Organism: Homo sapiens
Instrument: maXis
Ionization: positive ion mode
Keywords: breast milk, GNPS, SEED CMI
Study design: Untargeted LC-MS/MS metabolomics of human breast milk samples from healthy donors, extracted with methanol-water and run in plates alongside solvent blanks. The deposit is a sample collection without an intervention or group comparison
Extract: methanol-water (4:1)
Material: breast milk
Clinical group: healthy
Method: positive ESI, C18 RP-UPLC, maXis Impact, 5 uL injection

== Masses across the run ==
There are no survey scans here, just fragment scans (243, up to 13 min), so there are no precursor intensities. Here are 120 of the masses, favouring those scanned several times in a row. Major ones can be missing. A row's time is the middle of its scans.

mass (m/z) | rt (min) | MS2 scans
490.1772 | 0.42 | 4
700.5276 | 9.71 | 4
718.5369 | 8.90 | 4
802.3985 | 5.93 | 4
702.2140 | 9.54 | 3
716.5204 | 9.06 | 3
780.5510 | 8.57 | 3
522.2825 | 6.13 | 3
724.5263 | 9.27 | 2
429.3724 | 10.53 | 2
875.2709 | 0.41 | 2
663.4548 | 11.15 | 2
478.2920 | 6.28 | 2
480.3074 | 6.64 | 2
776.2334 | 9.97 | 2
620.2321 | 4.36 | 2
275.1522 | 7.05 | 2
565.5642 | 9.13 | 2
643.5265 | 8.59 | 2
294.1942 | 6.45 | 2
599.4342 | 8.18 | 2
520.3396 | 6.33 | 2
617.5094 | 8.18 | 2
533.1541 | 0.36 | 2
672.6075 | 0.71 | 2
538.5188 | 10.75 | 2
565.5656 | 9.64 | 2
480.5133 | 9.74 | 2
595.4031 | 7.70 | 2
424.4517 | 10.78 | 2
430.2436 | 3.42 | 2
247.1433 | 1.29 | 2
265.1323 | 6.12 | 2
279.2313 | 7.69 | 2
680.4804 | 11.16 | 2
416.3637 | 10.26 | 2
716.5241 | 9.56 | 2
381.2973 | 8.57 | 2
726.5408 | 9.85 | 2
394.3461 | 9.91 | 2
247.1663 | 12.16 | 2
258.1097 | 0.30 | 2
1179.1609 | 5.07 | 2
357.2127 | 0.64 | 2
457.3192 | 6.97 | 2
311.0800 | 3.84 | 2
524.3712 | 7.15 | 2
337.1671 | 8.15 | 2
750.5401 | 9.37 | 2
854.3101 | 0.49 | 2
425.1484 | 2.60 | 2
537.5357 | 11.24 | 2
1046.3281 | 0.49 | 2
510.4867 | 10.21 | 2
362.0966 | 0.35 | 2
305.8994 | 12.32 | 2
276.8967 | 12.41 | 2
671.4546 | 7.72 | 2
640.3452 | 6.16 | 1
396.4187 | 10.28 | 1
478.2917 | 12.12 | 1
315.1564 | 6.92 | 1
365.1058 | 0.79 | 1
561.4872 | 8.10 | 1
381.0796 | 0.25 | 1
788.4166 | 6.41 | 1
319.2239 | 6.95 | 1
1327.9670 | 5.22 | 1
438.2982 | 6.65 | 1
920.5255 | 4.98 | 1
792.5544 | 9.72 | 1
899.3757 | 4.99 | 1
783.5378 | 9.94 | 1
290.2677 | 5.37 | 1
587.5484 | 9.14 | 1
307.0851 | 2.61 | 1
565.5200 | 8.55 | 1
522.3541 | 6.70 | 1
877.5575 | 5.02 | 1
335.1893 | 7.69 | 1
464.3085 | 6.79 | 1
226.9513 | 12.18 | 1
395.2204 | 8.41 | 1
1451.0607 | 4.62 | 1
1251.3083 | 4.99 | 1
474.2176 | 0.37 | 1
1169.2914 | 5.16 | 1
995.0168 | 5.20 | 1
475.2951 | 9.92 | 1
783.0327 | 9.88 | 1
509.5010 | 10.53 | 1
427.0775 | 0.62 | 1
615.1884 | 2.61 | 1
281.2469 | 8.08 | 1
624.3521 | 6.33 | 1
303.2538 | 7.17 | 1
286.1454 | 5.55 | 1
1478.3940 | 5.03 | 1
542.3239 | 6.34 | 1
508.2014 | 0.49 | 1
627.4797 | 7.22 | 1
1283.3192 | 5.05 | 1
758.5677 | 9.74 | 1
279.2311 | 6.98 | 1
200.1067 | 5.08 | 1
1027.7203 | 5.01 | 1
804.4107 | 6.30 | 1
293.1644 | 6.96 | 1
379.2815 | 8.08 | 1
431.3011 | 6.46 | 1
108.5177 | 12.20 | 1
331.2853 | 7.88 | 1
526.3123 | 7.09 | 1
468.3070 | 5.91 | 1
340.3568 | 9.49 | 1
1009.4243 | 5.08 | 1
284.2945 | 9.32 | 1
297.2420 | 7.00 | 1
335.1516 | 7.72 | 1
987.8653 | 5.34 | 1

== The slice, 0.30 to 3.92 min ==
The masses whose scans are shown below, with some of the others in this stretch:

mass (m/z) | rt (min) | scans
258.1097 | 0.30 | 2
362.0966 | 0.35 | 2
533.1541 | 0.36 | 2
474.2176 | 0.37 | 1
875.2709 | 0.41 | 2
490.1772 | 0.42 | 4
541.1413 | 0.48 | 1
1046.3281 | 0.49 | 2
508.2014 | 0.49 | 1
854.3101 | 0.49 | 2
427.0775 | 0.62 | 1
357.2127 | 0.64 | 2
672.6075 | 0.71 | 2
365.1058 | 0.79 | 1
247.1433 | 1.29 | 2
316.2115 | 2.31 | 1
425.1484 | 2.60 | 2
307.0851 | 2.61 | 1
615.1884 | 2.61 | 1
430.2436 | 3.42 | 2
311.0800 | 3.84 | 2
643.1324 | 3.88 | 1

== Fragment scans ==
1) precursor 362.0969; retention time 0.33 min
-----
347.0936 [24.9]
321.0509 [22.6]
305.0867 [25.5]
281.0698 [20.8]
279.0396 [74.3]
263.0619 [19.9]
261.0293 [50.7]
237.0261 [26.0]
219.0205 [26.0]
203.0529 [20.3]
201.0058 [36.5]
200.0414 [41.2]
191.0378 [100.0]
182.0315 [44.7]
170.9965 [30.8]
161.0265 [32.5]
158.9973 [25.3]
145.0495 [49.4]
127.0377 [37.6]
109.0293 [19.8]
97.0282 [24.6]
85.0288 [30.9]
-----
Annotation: Small ions: 85.0288 C4H5O2+.

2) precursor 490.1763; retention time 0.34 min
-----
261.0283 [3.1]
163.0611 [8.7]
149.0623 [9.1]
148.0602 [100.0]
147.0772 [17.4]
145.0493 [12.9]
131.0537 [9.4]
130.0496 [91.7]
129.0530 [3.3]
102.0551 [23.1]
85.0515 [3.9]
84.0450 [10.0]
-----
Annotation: Probably not a sample metabolite as such: magnesium adduct ion, MgC17H30N4O11+. Confidence 0.56.

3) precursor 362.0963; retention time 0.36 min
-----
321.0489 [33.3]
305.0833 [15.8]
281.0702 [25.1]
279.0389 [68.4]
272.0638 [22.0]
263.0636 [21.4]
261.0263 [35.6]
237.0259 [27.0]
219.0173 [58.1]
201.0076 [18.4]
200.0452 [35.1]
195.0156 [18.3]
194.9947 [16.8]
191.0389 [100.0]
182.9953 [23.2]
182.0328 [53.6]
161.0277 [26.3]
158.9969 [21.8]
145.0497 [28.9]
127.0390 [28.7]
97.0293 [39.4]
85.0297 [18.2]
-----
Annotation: Neutral losses: C6H12O6 to 182.0328. Small ions: 127.0390 C6H7O3+.

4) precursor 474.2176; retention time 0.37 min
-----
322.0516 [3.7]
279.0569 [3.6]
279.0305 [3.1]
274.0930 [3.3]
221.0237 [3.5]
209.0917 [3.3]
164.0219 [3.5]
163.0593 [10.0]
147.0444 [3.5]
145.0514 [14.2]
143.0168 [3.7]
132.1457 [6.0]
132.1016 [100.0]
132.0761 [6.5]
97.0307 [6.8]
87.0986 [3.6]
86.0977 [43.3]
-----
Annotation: Ion formula probably C18H36NO13+. Another ion of the same compound would help confirm this. Confidence 0.50.
Peak formulas, by exact mass: 163.0593 = C6H11O5+ | 145.0514 = C9H7NO+• | 132.1016 = C6H14NO2+

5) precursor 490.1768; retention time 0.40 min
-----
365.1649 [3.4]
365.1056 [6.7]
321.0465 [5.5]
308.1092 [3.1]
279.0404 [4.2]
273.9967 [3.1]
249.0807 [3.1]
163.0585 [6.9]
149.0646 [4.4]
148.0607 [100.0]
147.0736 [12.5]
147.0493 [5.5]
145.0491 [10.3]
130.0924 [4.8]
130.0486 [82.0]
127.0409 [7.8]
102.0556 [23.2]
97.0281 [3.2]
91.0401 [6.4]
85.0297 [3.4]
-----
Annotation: Probably not a sample metabolite as such: magnesium adduct ion, MgC17H30N4O11+. Confidence 0.56.

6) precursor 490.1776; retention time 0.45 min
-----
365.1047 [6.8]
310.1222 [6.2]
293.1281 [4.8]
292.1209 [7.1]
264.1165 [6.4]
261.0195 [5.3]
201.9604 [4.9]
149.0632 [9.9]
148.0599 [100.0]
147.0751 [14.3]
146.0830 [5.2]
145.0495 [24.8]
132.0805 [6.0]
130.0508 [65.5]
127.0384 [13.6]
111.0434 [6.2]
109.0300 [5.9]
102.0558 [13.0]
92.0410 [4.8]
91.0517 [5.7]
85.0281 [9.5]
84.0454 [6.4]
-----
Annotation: Probably not a sample metabolite as such: magnesium adduct ion, MgC17H30N4O11+. Confidence 0.56.

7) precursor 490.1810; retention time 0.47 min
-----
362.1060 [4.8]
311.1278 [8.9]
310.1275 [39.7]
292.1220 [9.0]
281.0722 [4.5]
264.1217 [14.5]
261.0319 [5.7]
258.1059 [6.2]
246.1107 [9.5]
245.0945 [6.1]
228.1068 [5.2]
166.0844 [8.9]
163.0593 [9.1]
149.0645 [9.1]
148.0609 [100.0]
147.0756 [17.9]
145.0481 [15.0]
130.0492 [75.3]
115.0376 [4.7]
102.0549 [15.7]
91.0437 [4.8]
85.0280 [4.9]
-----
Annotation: Tentative formulas, best first: C23H28N3O9+, score 0.12. Small ions: 147.0756 C5H11N2O3+, 130.0492 C5H8NO3+, 102.0549 C4H8NO2+.

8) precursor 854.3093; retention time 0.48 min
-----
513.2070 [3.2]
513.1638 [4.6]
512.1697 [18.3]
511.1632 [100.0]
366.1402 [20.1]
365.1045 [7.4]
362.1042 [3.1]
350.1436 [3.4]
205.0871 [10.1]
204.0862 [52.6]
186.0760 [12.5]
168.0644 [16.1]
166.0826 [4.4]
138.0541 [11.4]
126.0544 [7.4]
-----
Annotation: Likely Glycan LNFP I, CC(=O)NC1C(OC2C(O)C(CO)OC(OC3C(CO)OC(O)C(O)C3O)C2O)OC(CO)C(O)C1OC1OC(CO)C(O)C(O)C1OC1OC(C)C(O)C(O)C1O or a close isomer (C32H55NO25, [M+H]+). Confidence 0.83. Likely class: Organooxygen compounds. A better scan would help confirm this.
Ranked candidates for C32H55NO25 [M+H]+: 4% CC(=O)NC1C(OC2C(CO)OC(OC3C(CO)OC(O)C(O)C3O)C(O)C2O)OC(CO)C(OC2OC(CO)C(O)C(O)C2O)C1OC1OC(C)C(O)C(O)C1O | 4% Glycan LNFP III, CC(=O)NC1C(OC2C(O)C(CO)OC(OC3C(CO)OC(O)C(O)C3O)C2O)OC(CO)C(OC2OC(CO)C(O)C(O)C2O)C1OC1OC(C)C(O)C(O)C1O | 4% Glycan LNFP I, CC(=O)NC1C(OC2C(O)C(CO)OC(OC3C(CO)OC(O)C(O)C3O)C2O)OC(CO)C(O)C1OC1OC(CO)C(O)C(O)C1OC1OC(C)C(O)C(O)C1O | 4% Lacto-N-fucopentaose-2, CC(=O)NC1C(OC2C(O)C(CO)OC(OC(C(O)CO)C(O)C(O)C=O)C2O)OC(CO)C(OC2OC(C)C(O)C(O)C2O)C1OC1OC(CO)C(O)C(O)C1O | 3% CC(=O)NC1C(OC2C(O)C(CO)OC(OC3C(CO)OC(O)C(O)C3O)C2O)OC(CO)C(OC2OC(C)C(O)C(O)C2O)C1OC1OC(CO)C(O)C(O)C1O | 81% not listed
Peak formulas, by exact mass: 513.1638 = C16H33O18+ | 511.1632 = C20H31O15+ | 366.1402 = C14H24NO10+ | 204.0862 = C8H14NO5+ | 186.0760 = C8H12NO4+ | 138.0541 = C7H8NO2+ | 126.0544 = C6H8NO2+

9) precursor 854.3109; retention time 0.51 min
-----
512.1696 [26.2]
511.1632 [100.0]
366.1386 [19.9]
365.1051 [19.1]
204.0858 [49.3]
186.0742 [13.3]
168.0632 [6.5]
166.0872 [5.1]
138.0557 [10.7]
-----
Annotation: Likely Glycan LNFP I, CC(=O)NC1C(OC2C(O)C(CO)OC(OC3C(CO)OC(O)C(O)C3O)C2O)OC(CO)C(O)C1OC1OC(CO)C(O)C(O)C1OC1OC(C)C(O)C(O)C1O or a close isomer (C32H55NO25, [M+H]+). Confidence 0.83. Likely class: Organooxygen compounds. A better scan would help confirm this.
Ranked candidates for C32H55NO25 [M+H]+: 4% CC(=O)NC1C(OC2C(CO)OC(OC3C(CO)OC(O)C(O)C3O)C(O)C2O)OC(CO)C(OC2OC(CO)C(O)C(O)C2O)C1OC1OC(C)C(O)C(O)C1O | 4% Glycan LNFP III, CC(=O)NC1C(OC2C(O)C(CO)OC(OC3C(CO)OC(O)C(O)C3O)C2O)OC(CO)C(OC2OC(CO)C(O)C(O)C2O)C1OC1OC(C)C(O)C(O)C1O | 4% Glycan LNFP I, CC(=O)NC1C(OC2C(O)C(CO)OC(OC3C(CO)OC(O)C(O)C3O)C2O)OC(CO)C(O)C1OC1OC(CO)C(O)C(O)C1OC1OC(C)C(O)C(O)C1O | 4% Lacto-N-fucopentaose-2, CC(=O)NC1C(OC2C(O)C(CO)OC(OC(C(O)CO)C(O)C(O)C=O)C2O)OC(CO)C(OC2OC(C)C(O)C(O)C2O)C1OC1OC(CO)C(O)C(O)C1O | 3% CC(=O)NC1C(OC2C(O)C(CO)OC(OC3C(CO)OC(O)C(O)C3O)C2O)OC(CO)C(OC2OC(C)C(O)C(O)C2O)C1OC1OC(CO)C(O)C(O)C1O | 81% not listed
Peak formulas, by exact mass: 511.1632 = C20H31O15+ | 366.1386 = C14H24NO10+ | 365.1051 = C24H15NO3+• | 204.0858 = C8H14NO5+ | 138.0557 = C7H8NO2+

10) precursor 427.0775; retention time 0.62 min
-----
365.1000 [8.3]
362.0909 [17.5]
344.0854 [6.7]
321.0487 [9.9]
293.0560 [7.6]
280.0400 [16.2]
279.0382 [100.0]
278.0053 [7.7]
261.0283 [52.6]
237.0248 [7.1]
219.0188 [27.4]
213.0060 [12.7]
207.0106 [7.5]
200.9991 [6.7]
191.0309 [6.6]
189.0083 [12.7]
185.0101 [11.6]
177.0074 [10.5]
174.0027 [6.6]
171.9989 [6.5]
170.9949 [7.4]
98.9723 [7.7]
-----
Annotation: Tentative formulas, best first: C12H21N4O9P2+, score 0.33.

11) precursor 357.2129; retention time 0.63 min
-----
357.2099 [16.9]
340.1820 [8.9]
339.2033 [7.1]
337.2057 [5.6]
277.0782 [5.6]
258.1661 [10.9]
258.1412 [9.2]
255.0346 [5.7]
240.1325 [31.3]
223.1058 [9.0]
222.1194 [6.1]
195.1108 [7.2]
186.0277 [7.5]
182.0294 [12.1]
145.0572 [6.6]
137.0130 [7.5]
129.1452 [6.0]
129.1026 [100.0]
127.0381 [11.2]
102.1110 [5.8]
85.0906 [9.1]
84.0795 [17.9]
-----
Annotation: Ion formula probably C16H29N4O5+. Confidence 0.68.
Ranked candidates: 5% C=C(NC(C)=O)C(=O)NC(CCCCN)C(=O)NC(C(=O)O)C(C)C as [M+H]+ (in silico) | 5% Lys-Glu-Val, CC(C)C(NC(=O)C(CCC(=O)O)NC(=O)C(N)CCCCN)C(=O)O as [M+H-H2O]+ | 90% not listed
Peak formulas, by exact mass: 357.2099 = precursor | 339.2033 = C16H27N4O4+ loss of H2O | 129.1026 = C6H13N2O+ | 127.0381 = C6H7O3+

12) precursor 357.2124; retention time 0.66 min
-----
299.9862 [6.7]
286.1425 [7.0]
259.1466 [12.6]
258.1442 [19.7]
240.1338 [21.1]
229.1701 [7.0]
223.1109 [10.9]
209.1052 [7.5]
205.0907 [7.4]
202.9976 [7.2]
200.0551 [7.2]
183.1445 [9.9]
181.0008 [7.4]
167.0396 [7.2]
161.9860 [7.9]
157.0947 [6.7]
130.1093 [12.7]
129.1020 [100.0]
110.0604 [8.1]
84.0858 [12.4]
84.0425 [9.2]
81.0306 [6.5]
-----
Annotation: Likely formula C16H28N4O5 ([M+H]+, ion C16H29N4O5+). A better scan would help confirm this. Confidence 0.71.
Peak formulas, by exact mass: 258.1442 = C11H20N3O4+ loss of C5H9NO | 240.1338 = C11H18N3O3+ | 229.1701 = C15H21N2+ | 223.1109 = C14H13N3+• | 200.0551 = C8H10NO5+ | 129.1020 = C6H13N2O+ | 110.0604 = C6H8NO+

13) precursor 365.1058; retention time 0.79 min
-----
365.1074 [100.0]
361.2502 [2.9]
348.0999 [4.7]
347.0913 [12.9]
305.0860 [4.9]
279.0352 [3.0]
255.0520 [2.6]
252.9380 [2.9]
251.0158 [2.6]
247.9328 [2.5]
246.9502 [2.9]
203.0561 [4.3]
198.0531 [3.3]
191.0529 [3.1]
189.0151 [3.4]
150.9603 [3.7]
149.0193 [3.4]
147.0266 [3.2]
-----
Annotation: Likely formula C12H22O11 ([M+Na]+, ion C12H22NaO11+).

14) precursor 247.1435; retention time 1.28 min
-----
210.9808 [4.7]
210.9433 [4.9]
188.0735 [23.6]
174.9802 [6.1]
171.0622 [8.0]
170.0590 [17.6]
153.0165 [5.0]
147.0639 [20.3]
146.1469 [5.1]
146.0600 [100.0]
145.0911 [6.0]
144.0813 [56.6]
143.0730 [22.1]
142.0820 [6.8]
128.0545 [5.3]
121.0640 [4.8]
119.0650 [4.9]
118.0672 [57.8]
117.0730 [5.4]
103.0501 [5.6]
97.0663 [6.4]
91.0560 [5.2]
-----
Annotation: Ion formula probably C14H19N2O2+. A better scan would help confirm this. Confidence 0.71.
Peak formulas, by exact mass: 170.0590 = C11H8NO+ | 146.0600 = C9H8NO+ | 144.0813 = C10H10N+ | 143.0730 = C10H9N+• | 121.0640 = C8H9O+ | 103.0501 = C3H7N2O2+

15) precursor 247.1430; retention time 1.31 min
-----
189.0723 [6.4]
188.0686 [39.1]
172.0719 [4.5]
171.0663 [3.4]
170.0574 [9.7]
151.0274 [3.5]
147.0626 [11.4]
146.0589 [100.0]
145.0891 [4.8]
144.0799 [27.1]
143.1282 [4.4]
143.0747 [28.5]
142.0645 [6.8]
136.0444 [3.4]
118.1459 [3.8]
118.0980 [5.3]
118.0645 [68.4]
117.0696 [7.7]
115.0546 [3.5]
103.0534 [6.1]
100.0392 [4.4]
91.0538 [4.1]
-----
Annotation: Ion formula probably C14H19N2O2+. A better scan would help confirm this.

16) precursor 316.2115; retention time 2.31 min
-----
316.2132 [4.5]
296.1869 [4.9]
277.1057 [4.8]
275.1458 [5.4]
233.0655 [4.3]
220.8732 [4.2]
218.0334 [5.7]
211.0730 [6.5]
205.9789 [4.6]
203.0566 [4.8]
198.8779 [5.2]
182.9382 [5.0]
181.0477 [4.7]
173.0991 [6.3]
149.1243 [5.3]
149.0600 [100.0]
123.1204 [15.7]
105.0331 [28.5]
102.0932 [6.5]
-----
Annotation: Ion formula probably C16H30NO5+. A better scan would help confirm this. Confidence 0.87.
Peak formulas, by exact mass: 316.2132 = precursor | 149.0600 = C9H9O2+ | 105.0331 = C7H5O+

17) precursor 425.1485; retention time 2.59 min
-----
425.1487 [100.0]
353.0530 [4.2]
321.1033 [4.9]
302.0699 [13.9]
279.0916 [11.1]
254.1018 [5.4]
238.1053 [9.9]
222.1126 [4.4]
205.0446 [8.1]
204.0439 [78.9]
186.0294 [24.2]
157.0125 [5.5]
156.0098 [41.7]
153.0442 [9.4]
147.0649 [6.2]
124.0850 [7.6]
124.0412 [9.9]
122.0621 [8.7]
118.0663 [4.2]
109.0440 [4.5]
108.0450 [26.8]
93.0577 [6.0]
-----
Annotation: Likely formula C18H24N4O6S ([M+H]+, ion C18H25N4O6S+). Confidence 0.88. Likely class: Benzene and substituted derivatives.
Ranked candidates for C18H24N4O6S [M+H]+: 22% Cc1cc(C)nc(NS(=O)(=O)c2ccc(NC3OC(C)C(O)C(O)C3O)cc2)n1 (in silico) | 78% not listed
Peak formulas, by exact mass: 425.1487 = precursor | 302.0699 = C12H16NO6S+ | 279.0916 = C12H15N4O2S+ | 254.1018 = C12H16NO5+ | 238.1053 = C10H14N4O3+• | 222.1126 = C12H16NO3+ | 156.0098 = C4H4N4OS+• | 147.0649 = C6H11O4+ | 108.0450 = C6H6NO+

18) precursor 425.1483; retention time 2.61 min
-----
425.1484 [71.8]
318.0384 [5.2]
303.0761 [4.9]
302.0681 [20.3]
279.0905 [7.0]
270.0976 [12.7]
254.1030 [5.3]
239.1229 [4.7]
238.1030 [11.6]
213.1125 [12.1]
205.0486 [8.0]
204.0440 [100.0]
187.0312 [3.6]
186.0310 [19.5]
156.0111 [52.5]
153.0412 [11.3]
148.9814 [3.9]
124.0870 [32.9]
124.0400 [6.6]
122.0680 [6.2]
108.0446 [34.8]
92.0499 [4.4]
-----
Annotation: Ion formula probably C18H25N4O6S+. Confidence 0.72.
Ranked candidates for C18H24N4O6S [M+H]+: 15% Cc1cc(C)nc(NS(=O)(=O)c2ccc(NC3OC(C)C(O)C(O)C3O)cc2)n1 (in silico) | 85% not listed
Peak formulas, by exact mass: 425.1484 = precursor | 303.0761 = C10H15N4O5S+ | 302.0681 = C12H16NO6S+ | 279.0905 = C12H15N4O2S+ | 270.0976 = C12H16NO6+ | 254.1030 = C12H16NO5+ | 239.1229 = C8H19N2O6+ | 238.1030 = C7H16N3O6+ | 156.0111 = C6H6NO2S+ | 153.0412 = C5H5N4O2+ | 124.0870 = C6H10N3+ | 124.0400 = C6H6NO2+ | 108.0446 = C6H6NO+ | 92.0499 = C6H6N+

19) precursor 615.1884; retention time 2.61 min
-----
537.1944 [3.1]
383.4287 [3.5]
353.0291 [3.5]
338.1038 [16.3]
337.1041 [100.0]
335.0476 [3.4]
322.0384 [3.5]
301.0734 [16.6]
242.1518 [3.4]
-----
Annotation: Unassigned.

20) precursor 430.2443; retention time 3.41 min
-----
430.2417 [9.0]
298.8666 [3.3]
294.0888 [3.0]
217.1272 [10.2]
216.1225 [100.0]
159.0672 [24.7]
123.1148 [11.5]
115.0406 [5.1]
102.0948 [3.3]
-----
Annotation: Ion formula probably C21H36NO8+. A better scan would help confirm this. Confidence 0.79.
Peak formulas, by exact mass: 430.2417 = precursor | 216.1225 = C10H18NO4+ | 159.0672 = C10H9NO+•

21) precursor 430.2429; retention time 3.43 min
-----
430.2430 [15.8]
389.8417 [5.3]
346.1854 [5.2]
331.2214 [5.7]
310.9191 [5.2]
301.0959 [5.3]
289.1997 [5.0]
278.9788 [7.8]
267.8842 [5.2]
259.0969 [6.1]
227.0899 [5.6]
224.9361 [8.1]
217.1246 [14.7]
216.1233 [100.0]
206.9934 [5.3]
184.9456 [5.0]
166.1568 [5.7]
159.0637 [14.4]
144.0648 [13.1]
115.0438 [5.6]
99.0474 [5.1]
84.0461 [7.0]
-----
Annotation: Ion formula probably C21H36NO8+. A better scan would help confirm this. Confidence 0.80.
Peak formulas, by exact mass: 430.2430 = precursor | 346.1854 = C16H28NO7+ loss of C5H8O | 289.1997 = C15H29O5+ | 216.1233 = C10H18NO4+ | 144.0648 = C6H10NO3+

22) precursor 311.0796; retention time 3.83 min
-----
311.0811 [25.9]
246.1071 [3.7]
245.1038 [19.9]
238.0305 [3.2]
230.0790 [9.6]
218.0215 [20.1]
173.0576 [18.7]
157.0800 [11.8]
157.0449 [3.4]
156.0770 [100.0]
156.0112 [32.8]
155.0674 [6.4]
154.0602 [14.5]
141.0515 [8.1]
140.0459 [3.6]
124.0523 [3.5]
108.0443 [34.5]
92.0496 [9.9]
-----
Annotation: [M+H]+ of C12H14N4O4S, probably Sulfadimethoxine, COc1cc(NS(=O)(=O)c2ccc(N)cc2)nc(OC)n1. Confidence 0.78. Likely class: Benzene and substituted derivatives.
Ranked candidates for C12H14N4O4S [M+H]+: 78% Sulfadimethoxine, COc1cc(NS(=O)(=O)c2ccc(N)cc2)nc(OC)n1 | 9% sulphamoprine, COc1cc(OC)nc(NS(=O)(=O)c2ccc(N)cc2)n1 | 5% Sulfadoxine, COc1ncnc(NS(=O)(=O)c2ccc(N)cc2)c1OC | 8% not listed
Peak formulas, by exact mass: 311.0811 = precursor | 245.1038 = C12H13N4O2+ loss of H2O2S | 173.0576 = C9H7N3O+• | 156.0770 = C6H10N3O2+ (*Nc1cc(OC)nc(OC)n1) | 156.0112 = C6H6NO2S+ (*S(=O)(=O)c1ccc(N)cc1) | 154.0602 = C6H8N3O2+ (*Nc1cc(OC)nc(OC)n1) | 108.0443 = C6H6NO+ | 92.0496 = C6H6N+ (*c1ccc(N)cc1)

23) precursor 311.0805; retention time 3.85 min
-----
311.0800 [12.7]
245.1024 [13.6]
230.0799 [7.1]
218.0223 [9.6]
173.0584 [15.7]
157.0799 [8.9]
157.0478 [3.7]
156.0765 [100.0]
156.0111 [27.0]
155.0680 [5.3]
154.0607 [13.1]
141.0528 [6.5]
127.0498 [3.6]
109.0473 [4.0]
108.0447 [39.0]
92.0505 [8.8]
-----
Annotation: [M+H]+ of C12H14N4O4S, probably Sulfadimethoxine, COc1cc(NS(=O)(=O)c2ccc(N)cc2)nc(OC)n1. Confidence 0.78. Likely class: Benzene and substituted derivatives.
Ranked candidates for C12H14N4O4S [M+H]+: 78% Sulfadimethoxine, COc1cc(NS(=O)(=O)c2ccc(N)cc2)nc(OC)n1 | 9% sulphamoprine, COc1cc(OC)nc(NS(=O)(=O)c2ccc(N)cc2)n1 | 5% Sulfadoxine, COc1ncnc(NS(=O)(=O)c2ccc(N)cc2)c1OC | 8% not listed
Peak formulas, by exact mass: 311.0800 = precursor | 245.1024 = C12H13N4O2+ loss of H2O2S | 218.0223 = C6H8N3O4S+ (*S(=O)(=O)Nc1cc(OC)nc(OC)n1) | 173.0584 = C9H7N3O+• | 156.0765 = C6H10N3O2+ (*Nc1cc(OC)nc(OC)n1) | 156.0111 = C6H6NO2S+ (*S(=O)(=O)c1ccc(N)cc1) | 154.0607 = C6H8N3O2+ (*Nc1cc(OC)nc(OC)n1) | 108.0447 = C6H6NO+

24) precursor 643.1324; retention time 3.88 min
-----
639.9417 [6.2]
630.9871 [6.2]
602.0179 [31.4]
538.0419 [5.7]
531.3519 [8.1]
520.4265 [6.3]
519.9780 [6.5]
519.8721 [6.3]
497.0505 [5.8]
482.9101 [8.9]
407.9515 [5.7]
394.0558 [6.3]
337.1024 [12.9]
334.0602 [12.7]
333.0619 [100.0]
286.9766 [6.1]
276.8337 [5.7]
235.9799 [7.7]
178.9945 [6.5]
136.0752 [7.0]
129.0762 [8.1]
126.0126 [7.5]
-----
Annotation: Appears at about the same time as scan 22, and the two masses fit one molecule, C12H14N4O4S, as [M+H]+ there and [2M+Na]+ here. That would make the ion C24H28N8NaO8S2+.
Peak formulas, by exact mass: 136.0752 = C8H10NO+ | 129.0762 = C4H9N4O+ | 126.0126 = C4H4N3S+

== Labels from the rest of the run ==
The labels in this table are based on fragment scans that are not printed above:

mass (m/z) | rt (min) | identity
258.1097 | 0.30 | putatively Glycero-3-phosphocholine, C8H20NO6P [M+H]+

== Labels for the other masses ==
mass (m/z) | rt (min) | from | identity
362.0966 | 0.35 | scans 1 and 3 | unlabelled
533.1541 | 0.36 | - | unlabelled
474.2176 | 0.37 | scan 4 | tentatively C18H36NO13+
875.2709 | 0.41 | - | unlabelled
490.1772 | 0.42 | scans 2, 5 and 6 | probably a magnesium adduct ion
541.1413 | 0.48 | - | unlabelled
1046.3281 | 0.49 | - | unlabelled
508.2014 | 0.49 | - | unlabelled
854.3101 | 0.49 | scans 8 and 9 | likely Glycan LNFP I or an isomer, C32H55NO25 [M+H]+
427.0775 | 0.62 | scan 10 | unlabelled
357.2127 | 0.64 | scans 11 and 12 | probably C16H28N4O5 [M+H]+
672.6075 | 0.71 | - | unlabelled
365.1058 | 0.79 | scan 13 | probably C12H22O11 [M+Na]+
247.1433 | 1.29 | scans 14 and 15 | tentatively C14H19N2O2+
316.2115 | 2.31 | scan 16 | tentatively C16H30NO5+
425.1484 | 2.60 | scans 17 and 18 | probably C18H24N4O6S [M+H]+
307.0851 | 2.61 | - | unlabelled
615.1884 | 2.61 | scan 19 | unlabelled
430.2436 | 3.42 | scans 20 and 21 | tentatively C21H36NO8+
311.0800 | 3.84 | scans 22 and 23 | likely Sulfadimethoxine, C12H14N4O4S [M+H]+, often an added standard
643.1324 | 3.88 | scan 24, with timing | probably [2M+Na]+ of the molecule that gives 311.0800 (likely Sulfadimethoxine), often an added standard

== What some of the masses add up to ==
- At 3.84 min, 2 masses probably come from one molecule, likely Sulfadimethoxine (C12H14N4O4S), often an added standard: 311.0800 [M+H]+ and 643.1324 [2M+Na]+.